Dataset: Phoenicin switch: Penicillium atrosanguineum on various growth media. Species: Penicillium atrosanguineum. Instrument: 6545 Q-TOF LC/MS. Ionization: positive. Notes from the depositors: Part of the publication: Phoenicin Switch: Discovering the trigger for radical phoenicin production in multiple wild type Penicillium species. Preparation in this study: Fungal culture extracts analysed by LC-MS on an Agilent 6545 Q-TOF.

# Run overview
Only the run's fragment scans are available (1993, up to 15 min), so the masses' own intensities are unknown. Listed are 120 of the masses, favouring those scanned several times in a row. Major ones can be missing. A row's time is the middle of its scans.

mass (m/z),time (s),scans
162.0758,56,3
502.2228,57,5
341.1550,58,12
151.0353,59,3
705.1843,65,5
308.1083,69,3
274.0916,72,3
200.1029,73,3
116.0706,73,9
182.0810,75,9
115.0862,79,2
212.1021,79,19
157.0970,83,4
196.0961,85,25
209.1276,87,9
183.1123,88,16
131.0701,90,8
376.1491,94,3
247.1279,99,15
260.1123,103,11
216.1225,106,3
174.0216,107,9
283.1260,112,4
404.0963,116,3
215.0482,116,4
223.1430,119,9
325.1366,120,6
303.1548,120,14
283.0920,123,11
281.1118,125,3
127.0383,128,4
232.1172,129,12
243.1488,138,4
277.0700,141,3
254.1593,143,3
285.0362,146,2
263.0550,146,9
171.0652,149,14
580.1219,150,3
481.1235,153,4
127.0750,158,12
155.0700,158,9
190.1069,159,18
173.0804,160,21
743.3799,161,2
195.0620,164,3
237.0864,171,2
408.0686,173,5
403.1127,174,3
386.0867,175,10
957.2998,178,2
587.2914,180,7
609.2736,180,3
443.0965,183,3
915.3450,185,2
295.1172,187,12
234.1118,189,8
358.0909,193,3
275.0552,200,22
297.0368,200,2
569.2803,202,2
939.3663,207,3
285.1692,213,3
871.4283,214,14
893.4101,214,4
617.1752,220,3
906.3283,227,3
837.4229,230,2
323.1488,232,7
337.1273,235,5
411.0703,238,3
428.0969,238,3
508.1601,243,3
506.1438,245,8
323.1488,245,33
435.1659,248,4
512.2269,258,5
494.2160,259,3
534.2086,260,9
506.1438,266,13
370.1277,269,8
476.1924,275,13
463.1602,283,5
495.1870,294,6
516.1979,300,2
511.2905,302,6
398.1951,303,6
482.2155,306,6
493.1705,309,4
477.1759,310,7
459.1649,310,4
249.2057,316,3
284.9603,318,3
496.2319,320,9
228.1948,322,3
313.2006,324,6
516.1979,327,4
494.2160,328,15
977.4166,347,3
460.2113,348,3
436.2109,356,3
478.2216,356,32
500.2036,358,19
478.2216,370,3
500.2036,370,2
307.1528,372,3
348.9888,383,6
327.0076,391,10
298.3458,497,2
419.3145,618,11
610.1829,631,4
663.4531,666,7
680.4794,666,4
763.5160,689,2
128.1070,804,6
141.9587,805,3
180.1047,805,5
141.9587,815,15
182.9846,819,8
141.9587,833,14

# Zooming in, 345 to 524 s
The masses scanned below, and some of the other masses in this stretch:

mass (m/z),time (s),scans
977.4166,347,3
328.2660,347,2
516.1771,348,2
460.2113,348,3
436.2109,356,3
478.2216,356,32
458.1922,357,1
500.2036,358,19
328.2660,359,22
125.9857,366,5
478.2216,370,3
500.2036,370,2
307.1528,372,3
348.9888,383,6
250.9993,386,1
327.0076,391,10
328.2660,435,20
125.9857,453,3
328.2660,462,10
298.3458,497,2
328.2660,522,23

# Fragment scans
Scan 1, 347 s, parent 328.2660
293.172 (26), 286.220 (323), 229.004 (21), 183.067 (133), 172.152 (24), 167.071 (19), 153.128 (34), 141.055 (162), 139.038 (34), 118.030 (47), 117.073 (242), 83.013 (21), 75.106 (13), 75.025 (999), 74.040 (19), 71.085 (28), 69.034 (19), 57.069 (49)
Losses from the precursor: C3H6 to 286.220. Ranked ion formulas (unconfirmed): C19H38NOS+, score 0.19.

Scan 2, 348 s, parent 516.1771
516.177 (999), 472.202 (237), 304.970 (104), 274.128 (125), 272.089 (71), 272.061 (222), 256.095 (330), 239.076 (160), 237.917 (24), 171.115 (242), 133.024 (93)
Best ion formula, uncertain: C28H31KNO6+. This ion alone may not settle the call.
Fragment ions: 171.115 C13H15+; 272.089 C10H19KNO5+; 274.128 C12H20NO6+; 516.177 precursor

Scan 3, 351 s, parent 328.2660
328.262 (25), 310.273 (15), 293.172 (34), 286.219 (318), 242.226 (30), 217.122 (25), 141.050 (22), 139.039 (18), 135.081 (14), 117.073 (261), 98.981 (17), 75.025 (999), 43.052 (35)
Losses from the precursor: C3H6 to 286.219. Ranked ion formulas (unconfirmed): C19H38NOS+, score 0.35.

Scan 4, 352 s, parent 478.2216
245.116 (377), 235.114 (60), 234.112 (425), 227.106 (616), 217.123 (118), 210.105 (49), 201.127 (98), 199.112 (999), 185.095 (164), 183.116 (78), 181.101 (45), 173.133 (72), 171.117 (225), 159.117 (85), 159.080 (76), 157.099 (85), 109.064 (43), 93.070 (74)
Ion C28H32NO6+, likely [M+H]+ of C28H31NO6; structure open.
Fragment ions: 93.070 C7H9+; 109.064 C7H9O+; 159.080 C11H11O+; 159.117 C12H15+; 171.117 C13H15+; 173.133 C13H17+; 181.101 C14H13+; 183.116 C14H15+; 185.095 C13H13O+; 199.112 C14H15O+; 201.127 C14H17O+; 217.123 C14H17O2+; 227.106 C15H15O2+; 234.112 C13H16NO3+; 245.116 C15H17O3+

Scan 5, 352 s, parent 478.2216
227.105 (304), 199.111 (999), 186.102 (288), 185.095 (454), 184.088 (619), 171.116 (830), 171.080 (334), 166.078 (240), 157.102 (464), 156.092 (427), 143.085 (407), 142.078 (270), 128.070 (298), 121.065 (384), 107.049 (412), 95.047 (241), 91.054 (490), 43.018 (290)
Best ion formula, uncertain: C28H32NO6+. This scan alone may not settle the call.
Fragment ions: 43.018 C2H3O+; 91.054 C7H7+; 107.049 C7H7O+; 121.065 C8H9O+; 128.070 C6H10NO2+; 142.078 C11H10+•; 143.085 C11H11+; 156.092 C12H12+•; 157.102 C12H13+; 166.078 C13H10+•; 171.080 C12H11O+; 171.116 C13H15+; 184.088 C13H12O+•; 185.095 C13H13O+; 199.111 C14H15O+; 227.105 C15H15O2+

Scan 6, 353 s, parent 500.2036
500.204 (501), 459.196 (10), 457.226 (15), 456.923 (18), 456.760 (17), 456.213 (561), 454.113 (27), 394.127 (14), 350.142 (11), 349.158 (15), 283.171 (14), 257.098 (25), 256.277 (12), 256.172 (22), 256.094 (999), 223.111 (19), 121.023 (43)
Elutes with scan 4, and the two masses fit one molecule, C28H31NO6, as [M+H]+ there and [M+Na]+ here. So this ion is probably C28H31NNaO6+.
Fragment ions: 456.213 C27H31NNaO4+ (CO2 lost); 500.204 precursor

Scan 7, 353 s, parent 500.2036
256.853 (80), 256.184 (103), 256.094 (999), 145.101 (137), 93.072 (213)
Elutes with scan 4, and together they fit one molecule, C28H31NO6, as [M+H]+ there and [M+Na]+ here. That would make the ion C28H31NNaO6+.
Fragment ions: 145.101 C11H13+; 256.094 C13H15NNaO3+

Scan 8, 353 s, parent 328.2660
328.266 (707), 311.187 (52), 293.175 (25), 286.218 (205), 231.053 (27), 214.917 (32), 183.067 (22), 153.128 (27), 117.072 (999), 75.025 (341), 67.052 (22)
Losses from the precursor: C3H6 to 286.218. Ranked ion formulas (unconfirmed): C19H38NOS+, score 0.27.

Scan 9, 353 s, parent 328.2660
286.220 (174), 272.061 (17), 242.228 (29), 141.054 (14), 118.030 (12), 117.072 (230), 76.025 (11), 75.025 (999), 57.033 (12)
Losses from the precursor: C3H6 to 286.220. Ranked ion formulas (unconfirmed): C19H38NOS+, score 0.31.

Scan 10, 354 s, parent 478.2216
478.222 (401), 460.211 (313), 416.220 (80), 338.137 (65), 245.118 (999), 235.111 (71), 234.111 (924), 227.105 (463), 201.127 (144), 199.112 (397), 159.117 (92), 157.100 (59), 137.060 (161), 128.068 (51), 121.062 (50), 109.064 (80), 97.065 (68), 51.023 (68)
Ion C28H32NO6+, likely [M+H]+ of C28H31NO6; structure open.
Fragment ions: 51.023 C4H3+; 97.065 C6H9O+; 109.064 C7H9O+; 137.060 C8H9O2+; 157.100 C12H13+; 159.117 C12H15+; 199.112 C14H15O+; 201.127 C14H17O+; 227.105 C15H15O2+; 234.111 C13H16NO3+; 235.111 C17H15O+; 245.118 C15H17O3+; 338.137 C20H20NO4+ (C8H12O2 lost); 416.220 C27H30NO3+ (CH2O3 lost); 460.211 C28H30NO5+ (H2O lost); 478.222 precursor

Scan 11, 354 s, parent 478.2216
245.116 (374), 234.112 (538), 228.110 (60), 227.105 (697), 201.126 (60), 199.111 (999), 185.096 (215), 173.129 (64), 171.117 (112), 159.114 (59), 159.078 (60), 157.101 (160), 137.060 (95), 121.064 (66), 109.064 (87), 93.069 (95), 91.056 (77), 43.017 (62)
Ion C28H32NO6+, likely [M+H]+ of C28H31NO6; structure open.
Fragment ions: 43.017 C2H3O+; 93.069 C7H9+; 109.064 C7H9O+; 121.064 C8H9O+; 137.060 C8H9O2+; 157.101 C12H13+; 171.117 C13H15+; 185.096 C13H13O+; 199.111 C14H15O+; 201.126 C14H17O+; 227.105 C15H15O2+; 234.112 C13H16NO3+; 245.116 C15H17O3+

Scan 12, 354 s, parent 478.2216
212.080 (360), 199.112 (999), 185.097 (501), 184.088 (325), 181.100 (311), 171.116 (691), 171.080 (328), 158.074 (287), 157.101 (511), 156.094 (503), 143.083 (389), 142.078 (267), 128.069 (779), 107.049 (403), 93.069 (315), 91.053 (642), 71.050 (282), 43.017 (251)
Best ion formula, uncertain: C28H32NO6+. This scan alone may not settle the call.
Fragment ions: 43.017 C2H3O+; 71.050 C4H7O+; 91.053 C7H7+; 93.069 C7H9+; 107.049 C7H7O+; 142.078 C11H10+•; 157.101 C12H13+; 171.080 C12H11O+; 171.116 C13H15+; 181.100 C14H13+; 184.088 C13H12O+•; 199.112 C14H15O+

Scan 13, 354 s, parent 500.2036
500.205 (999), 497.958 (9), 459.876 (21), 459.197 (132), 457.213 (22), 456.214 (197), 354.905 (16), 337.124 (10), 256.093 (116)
Comes out with scan 4, and together they fit one molecule, C28H31NO6, as [M+H]+ there and [M+Na]+ here. That would make the ion C28H31NNaO6+.
Fragment ions: 256.093 C13H15NNaO3+; 456.214 C27H31NNaO4+ (CO2 lost); 459.197 C26H30NNaO5+•; 500.205 precursor

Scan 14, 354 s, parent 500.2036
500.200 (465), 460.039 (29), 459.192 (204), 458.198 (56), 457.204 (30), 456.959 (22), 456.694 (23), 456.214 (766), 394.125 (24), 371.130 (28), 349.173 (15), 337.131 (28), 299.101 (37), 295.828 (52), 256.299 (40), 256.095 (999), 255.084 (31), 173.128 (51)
Appears at about the same time as scan 4, and the two masses fit one molecule, C28H31NO6, as [M+H]+ there and [M+Na]+ here. The ion is then C28H31NNaO6+.
Fragment ions: 456.214 C27H31NNaO4+ (CO2 lost); 458.198 C28H28NO5+; 500.200 precursor

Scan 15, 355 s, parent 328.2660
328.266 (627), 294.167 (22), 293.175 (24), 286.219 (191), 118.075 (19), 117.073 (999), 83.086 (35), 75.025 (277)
Losses from the precursor: C3H6 to 286.219. Ranked ion formulas (unconfirmed): C19H38NOS+, score 0.30.

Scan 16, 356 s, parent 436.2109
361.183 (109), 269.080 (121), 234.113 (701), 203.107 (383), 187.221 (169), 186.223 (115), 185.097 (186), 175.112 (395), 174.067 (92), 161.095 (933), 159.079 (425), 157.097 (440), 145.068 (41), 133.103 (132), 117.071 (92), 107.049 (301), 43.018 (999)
Ion formula C26H30NO5+; adduct and structure open. This scan alone may not settle the call.
Fragment ions: 43.018 C2H3O+; 107.049 C7H7O+; 117.071 C9H9+; 161.095 C11H13O+; 175.112 C12H15O+; 203.107 C13H15O2+; 234.113 C13H16NO3+; 269.080 C16H13O4+ (C10H17NO lost)

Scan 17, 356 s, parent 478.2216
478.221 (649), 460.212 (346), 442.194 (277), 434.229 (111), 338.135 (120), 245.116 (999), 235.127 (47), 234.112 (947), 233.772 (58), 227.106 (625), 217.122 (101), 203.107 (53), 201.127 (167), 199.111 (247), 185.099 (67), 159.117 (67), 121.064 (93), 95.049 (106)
Ion C28H32NO6+, likely [M+H]+ of C28H31NO6; structure open.
Fragment ions: 95.049 C6H7O+; 121.064 C8H9O+; 159.117 C12H15+; 199.111 C14H15O+; 201.127 C14H17O+; 203.107 C13H15O2+; 217.122 C14H17O2+; 227.106 C15H15O2+; 234.112 C13H16NO3+; 245.116 C15H17O3+; 434.229 C27H32NO4+ (CO2 lost); 460.212 C28H30NO5+ (H2O lost); 478.221 precursor

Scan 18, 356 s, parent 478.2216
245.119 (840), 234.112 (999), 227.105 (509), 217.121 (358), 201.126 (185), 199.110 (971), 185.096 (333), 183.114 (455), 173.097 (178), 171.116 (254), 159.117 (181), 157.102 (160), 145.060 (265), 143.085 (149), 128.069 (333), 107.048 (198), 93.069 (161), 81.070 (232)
Best ion formula, uncertain: C28H32NO6+.
Fragment ions: 81.070 C6H9+; 93.069 C7H9+; 107.048 C7H7O+; 128.069 C6H10NO2+; 143.085 C11H11+; 159.117 C12H15+; 171.116 C13H15+; 185.096 C13H13O+; 199.110 C14H15O+; 201.126 C14H17O+; 217.121 C14H17O2+; 227.105 C15H15O2+; 234.112 C13H16NO3+; 245.119 C18H15N+•

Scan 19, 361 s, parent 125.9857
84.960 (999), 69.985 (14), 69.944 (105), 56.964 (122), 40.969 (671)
Reads as inorganic or metal-containing ion.

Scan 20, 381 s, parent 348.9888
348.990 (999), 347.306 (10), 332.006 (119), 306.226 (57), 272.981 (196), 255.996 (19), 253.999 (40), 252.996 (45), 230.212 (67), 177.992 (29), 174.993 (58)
Best ion formula, uncertain: C9H18Cl3NaO4P+. This scan alone may not settle the call.

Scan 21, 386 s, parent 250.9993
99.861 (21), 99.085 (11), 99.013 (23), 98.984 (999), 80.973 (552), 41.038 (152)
Ion C6H14Cl2O4P+, likely [M+H]+ of C6H13Cl2O4P; structure open.

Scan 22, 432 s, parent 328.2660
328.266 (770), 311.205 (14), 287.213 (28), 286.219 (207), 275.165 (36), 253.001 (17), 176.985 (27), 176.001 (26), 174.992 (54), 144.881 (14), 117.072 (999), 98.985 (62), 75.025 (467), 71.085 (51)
Losses from the precursor: C3H6 to 286.219. Fragments with one fitting formula: 71.085 C5H11+. Ranked ion formulas (unconfirmed): C19H38NOS+, score 0.34.

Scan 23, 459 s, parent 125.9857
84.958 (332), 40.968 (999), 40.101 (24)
Reads as inorganic or metal-containing ion. This scan alone may not settle the call.

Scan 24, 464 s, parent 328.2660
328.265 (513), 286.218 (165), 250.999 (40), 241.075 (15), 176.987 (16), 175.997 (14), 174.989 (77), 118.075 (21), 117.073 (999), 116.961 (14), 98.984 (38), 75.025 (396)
Losses from the precursor: C3H6 to 286.218. Ranked ion formulas (unconfirmed): C19H38NOS+, score 0.30.

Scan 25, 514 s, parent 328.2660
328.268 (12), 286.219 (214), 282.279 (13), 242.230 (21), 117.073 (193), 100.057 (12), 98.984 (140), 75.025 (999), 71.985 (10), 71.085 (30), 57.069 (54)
Losses from the precursor: C3H6 to 286.219. Fragments with one fitting formula: 57.069 C4H9+. Ranked ion formulas (unconfirmed): C19H38NOS+, score 0.34.

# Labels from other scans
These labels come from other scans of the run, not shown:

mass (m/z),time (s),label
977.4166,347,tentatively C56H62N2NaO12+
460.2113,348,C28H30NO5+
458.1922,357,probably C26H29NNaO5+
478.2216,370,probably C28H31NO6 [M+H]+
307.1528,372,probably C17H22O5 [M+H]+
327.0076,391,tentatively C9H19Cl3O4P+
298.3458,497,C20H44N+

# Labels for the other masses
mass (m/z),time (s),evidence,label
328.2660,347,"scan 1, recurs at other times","unknown (perhaps background, or a peak's tail)"
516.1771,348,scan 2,tentatively C28H31KNO6+
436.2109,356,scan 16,probably C26H30NO5+
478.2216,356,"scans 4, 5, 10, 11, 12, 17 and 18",probably C28H31NO6 [M+H]+
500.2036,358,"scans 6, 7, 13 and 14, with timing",probably [M+Na]+ of the molecule that gives 478.2216 (C28H31NO6)
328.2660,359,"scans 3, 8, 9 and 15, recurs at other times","unknown (perhaps background, or a peak's tail)"
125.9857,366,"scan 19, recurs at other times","probably an inorganic or metal-containing ion (perhaps background, or a peak's tail)"
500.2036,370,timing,probably [M+Na]+ of the molecule that gives 478.2216 (C28H31NO6)
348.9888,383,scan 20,tentatively C9H18Cl3NaO4P+
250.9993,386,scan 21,probably C6H13Cl2O4P [M+H]+
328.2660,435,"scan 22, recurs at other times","unknown (perhaps background, or a peak's tail)"
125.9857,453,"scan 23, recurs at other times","probably an inorganic or metal-containing ion (perhaps background, or a peak's tail)"
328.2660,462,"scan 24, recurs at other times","unknown (perhaps background, or a peak's tail)"
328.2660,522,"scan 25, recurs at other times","unknown (perhaps background, or a peak's tail)"

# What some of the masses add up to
- At 356 s, 2 masses probably come from one molecule, C28H31NO6: 478.2216 [M+H]+ and 500.2036 [M+Na]+.
- At 370 s, 2 masses probably come from one molecule, C28H31NO6: 478.2216 [M+H]+ and 500.2036 [M+Na]+.